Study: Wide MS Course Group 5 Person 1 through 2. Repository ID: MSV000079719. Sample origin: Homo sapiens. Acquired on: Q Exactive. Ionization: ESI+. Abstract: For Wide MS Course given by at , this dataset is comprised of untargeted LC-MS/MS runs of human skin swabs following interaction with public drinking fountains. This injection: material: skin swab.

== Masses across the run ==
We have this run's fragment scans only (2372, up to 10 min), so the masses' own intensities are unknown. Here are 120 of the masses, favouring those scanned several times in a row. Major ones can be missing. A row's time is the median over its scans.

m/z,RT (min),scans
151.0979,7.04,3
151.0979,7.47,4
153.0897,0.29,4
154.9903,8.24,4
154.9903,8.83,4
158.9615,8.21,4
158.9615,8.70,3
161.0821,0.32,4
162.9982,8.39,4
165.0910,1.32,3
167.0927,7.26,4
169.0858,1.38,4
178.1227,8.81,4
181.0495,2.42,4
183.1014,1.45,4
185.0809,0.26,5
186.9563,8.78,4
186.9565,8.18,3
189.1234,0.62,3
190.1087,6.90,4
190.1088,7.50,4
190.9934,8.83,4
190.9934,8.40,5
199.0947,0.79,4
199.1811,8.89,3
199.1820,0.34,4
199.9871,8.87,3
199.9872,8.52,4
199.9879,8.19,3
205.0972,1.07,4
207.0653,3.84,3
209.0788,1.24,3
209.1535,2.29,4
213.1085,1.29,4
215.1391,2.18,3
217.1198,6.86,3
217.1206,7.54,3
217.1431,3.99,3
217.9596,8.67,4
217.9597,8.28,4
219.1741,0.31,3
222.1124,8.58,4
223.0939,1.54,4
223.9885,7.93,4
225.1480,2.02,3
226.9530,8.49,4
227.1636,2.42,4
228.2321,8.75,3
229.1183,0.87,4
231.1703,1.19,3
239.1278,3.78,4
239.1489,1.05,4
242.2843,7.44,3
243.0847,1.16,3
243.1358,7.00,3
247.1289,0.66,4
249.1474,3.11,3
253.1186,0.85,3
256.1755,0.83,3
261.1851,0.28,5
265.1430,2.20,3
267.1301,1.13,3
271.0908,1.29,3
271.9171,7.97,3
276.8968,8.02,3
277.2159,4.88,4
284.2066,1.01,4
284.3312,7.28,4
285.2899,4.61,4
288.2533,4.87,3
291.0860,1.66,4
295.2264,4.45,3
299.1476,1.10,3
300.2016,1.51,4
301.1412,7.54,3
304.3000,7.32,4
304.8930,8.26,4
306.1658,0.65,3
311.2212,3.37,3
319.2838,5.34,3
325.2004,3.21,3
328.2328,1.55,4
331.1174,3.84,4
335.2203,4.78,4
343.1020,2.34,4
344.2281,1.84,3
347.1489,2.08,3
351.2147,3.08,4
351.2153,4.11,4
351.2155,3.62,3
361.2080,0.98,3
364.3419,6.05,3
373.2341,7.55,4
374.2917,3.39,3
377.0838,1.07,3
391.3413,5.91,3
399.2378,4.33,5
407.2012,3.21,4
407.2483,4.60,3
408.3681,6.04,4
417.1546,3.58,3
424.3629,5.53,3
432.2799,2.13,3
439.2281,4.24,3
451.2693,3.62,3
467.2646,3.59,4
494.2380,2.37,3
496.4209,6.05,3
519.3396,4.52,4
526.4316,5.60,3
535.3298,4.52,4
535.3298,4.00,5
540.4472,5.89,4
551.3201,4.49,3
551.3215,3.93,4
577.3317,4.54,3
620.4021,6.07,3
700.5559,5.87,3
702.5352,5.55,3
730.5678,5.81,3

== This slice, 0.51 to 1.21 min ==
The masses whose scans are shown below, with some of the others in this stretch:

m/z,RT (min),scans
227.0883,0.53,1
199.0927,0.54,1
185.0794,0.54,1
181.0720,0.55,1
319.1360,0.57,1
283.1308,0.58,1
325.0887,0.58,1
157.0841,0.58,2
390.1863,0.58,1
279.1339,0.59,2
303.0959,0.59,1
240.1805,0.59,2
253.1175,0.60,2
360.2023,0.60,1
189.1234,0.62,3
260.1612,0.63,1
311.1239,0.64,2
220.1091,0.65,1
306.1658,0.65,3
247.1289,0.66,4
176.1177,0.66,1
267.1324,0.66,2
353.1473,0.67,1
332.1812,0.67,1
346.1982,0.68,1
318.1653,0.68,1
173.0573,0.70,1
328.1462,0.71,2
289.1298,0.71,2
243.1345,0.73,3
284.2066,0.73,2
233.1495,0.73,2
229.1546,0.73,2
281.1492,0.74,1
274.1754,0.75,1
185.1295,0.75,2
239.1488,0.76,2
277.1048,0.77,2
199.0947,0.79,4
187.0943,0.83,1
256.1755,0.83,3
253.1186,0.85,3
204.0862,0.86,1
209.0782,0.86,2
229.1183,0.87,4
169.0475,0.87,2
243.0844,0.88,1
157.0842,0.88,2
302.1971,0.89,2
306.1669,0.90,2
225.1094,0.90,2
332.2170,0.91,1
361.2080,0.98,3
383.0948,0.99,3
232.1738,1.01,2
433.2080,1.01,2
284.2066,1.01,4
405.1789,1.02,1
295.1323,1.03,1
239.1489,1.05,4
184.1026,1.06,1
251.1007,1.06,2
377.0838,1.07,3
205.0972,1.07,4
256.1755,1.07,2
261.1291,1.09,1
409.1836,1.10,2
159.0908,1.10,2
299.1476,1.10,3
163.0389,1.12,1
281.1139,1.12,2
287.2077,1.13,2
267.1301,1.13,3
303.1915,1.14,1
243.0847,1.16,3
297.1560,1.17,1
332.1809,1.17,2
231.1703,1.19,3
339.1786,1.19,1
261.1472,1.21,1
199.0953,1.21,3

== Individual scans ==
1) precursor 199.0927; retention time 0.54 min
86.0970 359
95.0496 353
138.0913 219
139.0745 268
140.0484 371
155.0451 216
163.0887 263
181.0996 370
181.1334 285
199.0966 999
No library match. No confident formula.

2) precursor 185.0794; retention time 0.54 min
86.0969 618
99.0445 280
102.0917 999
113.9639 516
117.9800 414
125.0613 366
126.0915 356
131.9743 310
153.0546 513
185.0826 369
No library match. No confident formula. Precursor loses CH4O to 153.0546. By mass alone: 99.0445 C5H7O2+.

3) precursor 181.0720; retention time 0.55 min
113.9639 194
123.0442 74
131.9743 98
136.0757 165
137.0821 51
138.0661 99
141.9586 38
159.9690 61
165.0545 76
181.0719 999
Best ion formula, uncertain: C7H9N4O2+.

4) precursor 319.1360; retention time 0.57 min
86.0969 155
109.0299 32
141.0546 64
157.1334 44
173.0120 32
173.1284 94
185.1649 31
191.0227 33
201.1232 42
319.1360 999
Reads as magnesium adduct ion (MgC14H24O5Na+). (p = 0.55)

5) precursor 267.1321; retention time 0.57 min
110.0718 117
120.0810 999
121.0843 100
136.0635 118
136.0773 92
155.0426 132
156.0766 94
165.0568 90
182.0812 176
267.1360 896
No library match. No confident formula.

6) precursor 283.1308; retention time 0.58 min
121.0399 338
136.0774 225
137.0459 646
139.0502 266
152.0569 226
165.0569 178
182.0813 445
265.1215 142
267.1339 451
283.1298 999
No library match. No confident formula. Precursor loses H2O to 265.1215. By mass alone: 139.0502 C6H7N2O2+, 137.0459 C5H5N4O+.

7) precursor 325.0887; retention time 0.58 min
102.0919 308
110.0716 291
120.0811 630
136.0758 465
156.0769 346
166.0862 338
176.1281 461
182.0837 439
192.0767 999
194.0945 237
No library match. No confident formula. By mass alone: 156.0769 C6H10N3O2+, 120.0811 C8H10N+, 102.0919 C5H12NO+.

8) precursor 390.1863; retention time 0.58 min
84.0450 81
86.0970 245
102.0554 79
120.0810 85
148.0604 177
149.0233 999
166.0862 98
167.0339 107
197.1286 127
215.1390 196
Fragments: 215.1390 C10H19N2O3+, 197.1286 C10H17N2O2+, 167.0339 C8H7O4+, 149.0233 C8H5O3+, 148.0604 C5H10NO4+, 86.0970 C5H12N+. Tentatively Leu-Glu-Glu, CC(C)CC(N)C(=O)NC(CCC(=O)O)C(=O)NC(CCC(=O)O)C(=O)O or a related isomer (C16H27N3O8, [M+H]+). (p = 0.51).
Ranked candidates for C16H27N3O8 [M+H]+: Leu-Glu-Glu, CC(C)CC(N)C(=O)NC(CCC(=O)O)C(=O)NC(CCC(=O)O)C(=O)O (0.12); other (0.88)

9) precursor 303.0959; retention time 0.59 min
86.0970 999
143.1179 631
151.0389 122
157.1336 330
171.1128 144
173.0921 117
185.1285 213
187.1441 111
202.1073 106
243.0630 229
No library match. No confident formula. By mass alone: 173.0921 C7H13N2O3+, 143.1179 C7H15N2O+, 86.0970 C5H12N+.

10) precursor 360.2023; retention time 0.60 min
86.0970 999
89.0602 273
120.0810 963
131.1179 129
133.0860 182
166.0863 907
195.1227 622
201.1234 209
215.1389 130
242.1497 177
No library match. No confident formula. By mass alone: 133.0860 C6H13O3+, 131.1179 C6H15N2O+, 120.0810 C8H10N+, 89.0602 C4H9O2+, 86.0970 C5H12N+.

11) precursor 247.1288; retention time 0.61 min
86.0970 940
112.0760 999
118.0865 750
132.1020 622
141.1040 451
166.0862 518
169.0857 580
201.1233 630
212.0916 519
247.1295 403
C10H19N2O5+; most likely C10H18N2O5 as [M+H]+. No structure assigned. (p = 0.95)

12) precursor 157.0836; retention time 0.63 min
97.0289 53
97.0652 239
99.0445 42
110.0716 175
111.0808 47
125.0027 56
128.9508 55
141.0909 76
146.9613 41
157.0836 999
Best ion formula, uncertain: C6H14NaO3+. This spectrum alone may not be enough to confirm it.

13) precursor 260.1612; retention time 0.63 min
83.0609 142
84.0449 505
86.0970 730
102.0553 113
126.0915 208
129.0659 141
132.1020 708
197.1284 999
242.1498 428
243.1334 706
Tentatively Gln-Leu, CC(C)CC(NC(=O)C(N)CCC(N)=O)C(=O)O or a related isomer (C11H21N3O4, [M+H]+). (p = 0.52) Class: Carboxylic acids and derivatives.

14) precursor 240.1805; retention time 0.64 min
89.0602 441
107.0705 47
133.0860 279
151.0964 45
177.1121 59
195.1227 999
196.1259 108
[M+NH4]+ of C10H22O5, probably 3,6,9,12-Tetraoxatetradecan-1-ol, CCOCCOCCOCCOCCO. (p = 0.73).
Ranked candidates for C10H22O5 [M+NH4]+: 3,6,9,12-Tetraoxatetradecan-1-ol, CCOCCOCCOCCOCCO (0.73); other (0.27)

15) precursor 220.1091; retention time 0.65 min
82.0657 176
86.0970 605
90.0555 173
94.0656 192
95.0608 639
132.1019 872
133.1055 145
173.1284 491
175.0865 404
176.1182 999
C11H14N3O2+; most likely C11H13N3O2 as [M+H]+. No structure assigned. (p = 0.77)

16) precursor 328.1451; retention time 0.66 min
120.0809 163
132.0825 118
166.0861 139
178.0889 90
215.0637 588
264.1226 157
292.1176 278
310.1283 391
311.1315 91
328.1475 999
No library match. No confident formula. By mass alone: 120.0809 C8H10N+.

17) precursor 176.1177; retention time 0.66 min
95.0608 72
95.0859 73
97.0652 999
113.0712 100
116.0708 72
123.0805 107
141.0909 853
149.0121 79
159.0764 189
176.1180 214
Best ion formula, uncertain: C10H14N3+. A better scan would help confirm this. Much of the strong signal is not assigned to this ion.

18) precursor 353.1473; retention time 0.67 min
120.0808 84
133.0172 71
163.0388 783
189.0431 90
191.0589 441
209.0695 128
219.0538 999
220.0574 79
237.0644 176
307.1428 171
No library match. Tentative formulas, best first: C18H22N2NaO4+ 0.12. Precursor loses CH2O2 to 307.1428. By mass alone: 120.0808 C8H10N+.

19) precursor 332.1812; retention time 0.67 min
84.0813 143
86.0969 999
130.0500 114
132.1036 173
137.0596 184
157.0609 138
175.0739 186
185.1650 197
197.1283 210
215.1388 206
Fragment formulas: 215.1388 C10H19N2O3+, 197.1283 C10H17N2O2+, 185.1650 C10H21N2O+, 137.0596 C8H9O2+, 86.0969 C5H12N+, 84.0813 C5H10N+. Best ion formula, uncertain: C14H26N3O6+. (p = 0.57)

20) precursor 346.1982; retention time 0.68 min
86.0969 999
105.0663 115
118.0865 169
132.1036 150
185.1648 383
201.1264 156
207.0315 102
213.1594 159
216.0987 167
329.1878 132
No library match. No confident formula. By mass alone: 118.0865 C5H12NO2+, 105.0663 C3H9N2O2+, 86.0969 C5H12N+.

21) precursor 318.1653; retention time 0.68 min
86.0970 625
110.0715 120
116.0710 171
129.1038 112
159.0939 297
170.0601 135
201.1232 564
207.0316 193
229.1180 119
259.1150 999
Fragment formulas: 201.1232 C9H17N2O3+, 116.0710 C5H10NO2+, 86.0970 C5H12N+. C13H24N3O6+; most likely C13H23N3O6 as [M+H]+. No structure assigned. (p = 0.88)

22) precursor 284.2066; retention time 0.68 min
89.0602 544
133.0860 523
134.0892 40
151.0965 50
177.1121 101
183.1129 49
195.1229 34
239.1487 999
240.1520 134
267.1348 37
[M+NH4]+ of C12H26O6; best candidate, uncertain: 3,6,9,12,15-Pentaoxaheptadecan-1-ol, CCOCCOCCOCCOCCOCCO. (p = 0.54). Class: Organooxygen compounds.
Ranked candidates for C12H26O6 [M+NH4]+: 3,6,9,12,15-Pentaoxaheptadecan-1-ol, CCOCCOCCOCCOCCOCCO (0.54); other (0.46)

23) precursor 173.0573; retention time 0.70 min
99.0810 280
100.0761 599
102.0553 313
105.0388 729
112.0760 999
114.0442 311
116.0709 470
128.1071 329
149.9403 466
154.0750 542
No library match. No confident formula. By mass alone: 102.0553 C4H8NO2+.

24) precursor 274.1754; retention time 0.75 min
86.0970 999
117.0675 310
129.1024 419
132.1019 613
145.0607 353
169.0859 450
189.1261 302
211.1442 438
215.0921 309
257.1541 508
Best ion formula, uncertain: C12H24N3O4+. (p = 0.63)

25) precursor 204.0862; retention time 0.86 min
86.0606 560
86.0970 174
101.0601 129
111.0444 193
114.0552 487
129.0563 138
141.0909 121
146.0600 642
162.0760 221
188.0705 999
Best ion formula, uncertain: C8H14NO5+. Much of the strong signal is not assigned to this ion.

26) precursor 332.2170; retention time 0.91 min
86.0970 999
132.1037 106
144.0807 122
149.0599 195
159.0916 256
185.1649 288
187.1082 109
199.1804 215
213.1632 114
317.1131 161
C15H30N3O5+; most likely C15H29N3O5 as [M+H]+. No structure assigned. (p = 0.78).
Ranked candidates for C15H29N3O5 [M+H]+: Leu-Leu-Ser, CC(C)CC(N)C(=O)NC(CC(C)C)C(=O)NC(CO)C(=O)O (0.06); Leu-Ser-Leu, CC(C)CC(N)C(=O)NC(CO)C(=O)NC(CC(C)C)C(=O)O (0.06); Leu-Ile-Ser, CCC(C)C(NC(=O)C(N)CC(C)C)C(=O)NC(CO)C(=O)O (0.05); Ile-Ile-Ser, CCC(C)C(N)C(=O)NC(C(=O)NC(CO)C(=O)O)C(C)CC (0.05); Ile-Ser-Ile, CCC(C)C(N)C(=O)NC(CO)C(=O)NC(C(=O)O)C(C)CC (0.04); other (0.74)

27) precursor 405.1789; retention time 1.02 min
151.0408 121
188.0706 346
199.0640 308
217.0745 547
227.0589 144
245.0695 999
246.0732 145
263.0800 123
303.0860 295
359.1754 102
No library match. No confident formula. Precursor loses CH2O2 to 359.1754.

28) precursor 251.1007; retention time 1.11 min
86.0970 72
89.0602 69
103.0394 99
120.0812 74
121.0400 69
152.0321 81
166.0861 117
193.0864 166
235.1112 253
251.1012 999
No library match. No confident formula. By mass alone: 120.0812 C8H10N+, 103.0394 C4H7O3+, 89.0602 C4H9O2+, 86.0970 C5H12N+.

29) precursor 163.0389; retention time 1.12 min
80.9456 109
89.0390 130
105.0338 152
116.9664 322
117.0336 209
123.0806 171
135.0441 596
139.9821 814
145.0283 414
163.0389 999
Composition C9H7O3+; not identified further. May be an in-source fragment. (p = 0.99)

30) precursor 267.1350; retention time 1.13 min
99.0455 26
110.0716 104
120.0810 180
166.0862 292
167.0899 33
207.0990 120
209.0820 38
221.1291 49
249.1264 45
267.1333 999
Tentatively H-Thr-Phe-OH, CC(O)C(N)C(=O)NC(Cc1ccccc1)C(=O)O or a related isomer (C13H18N2O4, [M+H]+). A better scan would help confirm this. (p = 0.60)

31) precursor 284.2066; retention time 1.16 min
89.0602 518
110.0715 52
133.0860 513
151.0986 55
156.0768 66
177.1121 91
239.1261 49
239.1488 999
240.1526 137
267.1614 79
[M+NH4]+ of C12H26O6; best candidate, uncertain: 3,6,9,12,15-Pentaoxaheptadecan-1-ol, CCOCCOCCOCCOCCOCCO. (p = 0.50). Class: Organooxygen compounds. A better scan would help confirm this.
Ranked candidates for C12H26O6 [M+NH4]+: 3,6,9,12,15-Pentaoxaheptadecan-1-ol, CCOCCOCCOCCOCCOCCO (0.50); other (0.50)

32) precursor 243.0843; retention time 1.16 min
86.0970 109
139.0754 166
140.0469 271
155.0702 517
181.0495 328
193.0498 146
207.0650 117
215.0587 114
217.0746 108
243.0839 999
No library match. No confident formula.

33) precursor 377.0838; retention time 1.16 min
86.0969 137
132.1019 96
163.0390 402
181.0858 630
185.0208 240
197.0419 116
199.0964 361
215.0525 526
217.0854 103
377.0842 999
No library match. No confident formula. By mass alone: 86.0969 C5H12N+.

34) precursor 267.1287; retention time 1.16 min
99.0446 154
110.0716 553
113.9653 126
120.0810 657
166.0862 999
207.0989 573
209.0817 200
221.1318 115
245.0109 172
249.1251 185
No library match. No confident formula. By mass alone: 120.0810 C8H10N+.

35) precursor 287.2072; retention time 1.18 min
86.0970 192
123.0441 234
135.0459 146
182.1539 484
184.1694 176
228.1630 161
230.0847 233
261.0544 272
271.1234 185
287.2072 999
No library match. No confident formula. By mass alone: 86.0970 C5H12N+.

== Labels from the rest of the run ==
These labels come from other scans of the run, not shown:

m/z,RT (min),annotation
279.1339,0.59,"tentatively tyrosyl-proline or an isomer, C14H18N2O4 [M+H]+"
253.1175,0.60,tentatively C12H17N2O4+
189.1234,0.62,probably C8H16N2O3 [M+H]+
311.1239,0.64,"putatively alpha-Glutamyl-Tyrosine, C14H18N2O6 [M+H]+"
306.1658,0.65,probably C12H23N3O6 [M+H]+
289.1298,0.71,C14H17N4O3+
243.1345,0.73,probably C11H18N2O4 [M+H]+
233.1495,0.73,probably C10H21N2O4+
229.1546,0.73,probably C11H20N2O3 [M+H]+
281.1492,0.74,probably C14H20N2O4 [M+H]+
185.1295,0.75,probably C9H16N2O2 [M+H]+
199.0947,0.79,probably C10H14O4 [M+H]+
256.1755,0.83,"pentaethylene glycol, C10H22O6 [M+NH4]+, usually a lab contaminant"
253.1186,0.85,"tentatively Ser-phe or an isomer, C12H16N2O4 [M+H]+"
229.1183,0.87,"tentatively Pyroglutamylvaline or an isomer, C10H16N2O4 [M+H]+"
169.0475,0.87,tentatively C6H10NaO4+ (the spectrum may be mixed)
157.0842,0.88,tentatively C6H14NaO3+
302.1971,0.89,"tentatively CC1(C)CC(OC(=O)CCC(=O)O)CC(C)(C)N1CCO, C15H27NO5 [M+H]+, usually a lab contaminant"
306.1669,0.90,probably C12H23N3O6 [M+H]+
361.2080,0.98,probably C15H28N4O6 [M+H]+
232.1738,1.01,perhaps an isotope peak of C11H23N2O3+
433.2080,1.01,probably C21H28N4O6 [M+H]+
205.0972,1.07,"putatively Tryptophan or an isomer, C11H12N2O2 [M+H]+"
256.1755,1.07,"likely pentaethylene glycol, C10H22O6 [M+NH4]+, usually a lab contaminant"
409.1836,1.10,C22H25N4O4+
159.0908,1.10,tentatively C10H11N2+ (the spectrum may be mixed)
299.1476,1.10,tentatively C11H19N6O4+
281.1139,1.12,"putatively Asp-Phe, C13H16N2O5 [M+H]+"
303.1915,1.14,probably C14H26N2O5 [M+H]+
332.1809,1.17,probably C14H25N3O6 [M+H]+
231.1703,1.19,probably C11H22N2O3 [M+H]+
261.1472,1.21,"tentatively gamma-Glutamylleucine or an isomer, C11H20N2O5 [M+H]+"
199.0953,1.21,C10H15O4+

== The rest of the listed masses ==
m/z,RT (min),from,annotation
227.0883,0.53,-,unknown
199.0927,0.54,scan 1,unknown
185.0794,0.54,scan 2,unknown
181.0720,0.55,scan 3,tentatively C7H9N4O2+
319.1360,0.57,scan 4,probably a magnesium adduct ion
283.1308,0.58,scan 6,unknown
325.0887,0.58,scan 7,unknown
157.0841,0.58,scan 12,tentatively C6H14NaO3+
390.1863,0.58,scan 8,"tentatively Leu-Glu-Glu or an isomer, C16H27N3O8 [M+H]+"
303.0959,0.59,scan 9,unknown
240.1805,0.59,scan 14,"likely 3,6,9,12-Tetraoxatetradecan-1-ol, C10H22O5 [M+NH4]+, usually a lab contaminant"
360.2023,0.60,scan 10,unknown
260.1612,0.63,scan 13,"tentatively Gln-Leu or an isomer, C11H21N3O4 [M+H]+"
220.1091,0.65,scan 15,probably C11H13N3O2 [M+H]+
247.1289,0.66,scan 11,probably C10H18N2O5 [M+H]+
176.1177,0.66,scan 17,tentatively C10H14N3+ (the spectrum may be mixed)
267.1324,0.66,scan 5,unknown
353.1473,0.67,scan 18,unknown
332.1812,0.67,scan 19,tentatively C14H26N3O6+
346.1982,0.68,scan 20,unknown
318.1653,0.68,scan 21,probably C13H23N3O6 [M+H]+
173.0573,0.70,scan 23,unknown
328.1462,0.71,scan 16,unknown
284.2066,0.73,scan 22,"tentatively 3,6,9,12,15-Pentaoxaheptadecan-1-ol, C12H26O6 [M+NH4]+, usually a lab contaminant"
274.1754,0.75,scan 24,tentatively C12H24N3O4+
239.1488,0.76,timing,"probably [M+H]+ of the molecule that gives 256.1755 (pentaethylene glycol), usually a lab contaminant"
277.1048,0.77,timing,"probably [M+K]+ of the molecule that gives 256.1755 (pentaethylene glycol), usually a lab contaminant"
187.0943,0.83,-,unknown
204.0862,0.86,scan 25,tentatively C8H14NO5+ (the spectrum may be mixed)
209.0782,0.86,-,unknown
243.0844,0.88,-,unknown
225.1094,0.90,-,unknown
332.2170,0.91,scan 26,probably C15H29N3O5 [M+H]+
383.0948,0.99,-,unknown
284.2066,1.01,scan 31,"tentatively 3,6,9,12,15-Pentaoxaheptadecan-1-ol, C12H26O6 [M+NH4]+, usually a lab contaminant"
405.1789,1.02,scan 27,unknown
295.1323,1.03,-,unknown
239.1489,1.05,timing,"probably [M+H]+ of the molecule that gives 256.1755 (likely pentaethylene glycol), usually a lab contaminant"
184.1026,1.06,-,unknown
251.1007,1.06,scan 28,unknown
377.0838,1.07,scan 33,unknown
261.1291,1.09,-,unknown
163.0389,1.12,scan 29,C9H7O3+
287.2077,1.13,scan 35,unknown
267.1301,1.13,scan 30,"tentatively H-Thr-Phe-OH or an isomer, C13H18N2O4 [M+H]+"
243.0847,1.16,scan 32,unknown
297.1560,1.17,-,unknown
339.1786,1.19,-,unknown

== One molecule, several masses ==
- At 0.83 min, 3 masses probably come from one molecule, pentaethylene glycol (C10H22O6), usually a lab contaminant: 256.1755 [M+NH4]+, 239.1488 [M+H]+ and 277.1048 [M+K]+.
- At 1.07 min, 2 masses probably come from one molecule, likely pentaethylene glycol (C10H22O6), usually a lab contaminant: 256.1755 [M+NH4]+ and 239.1489 [M+H]+.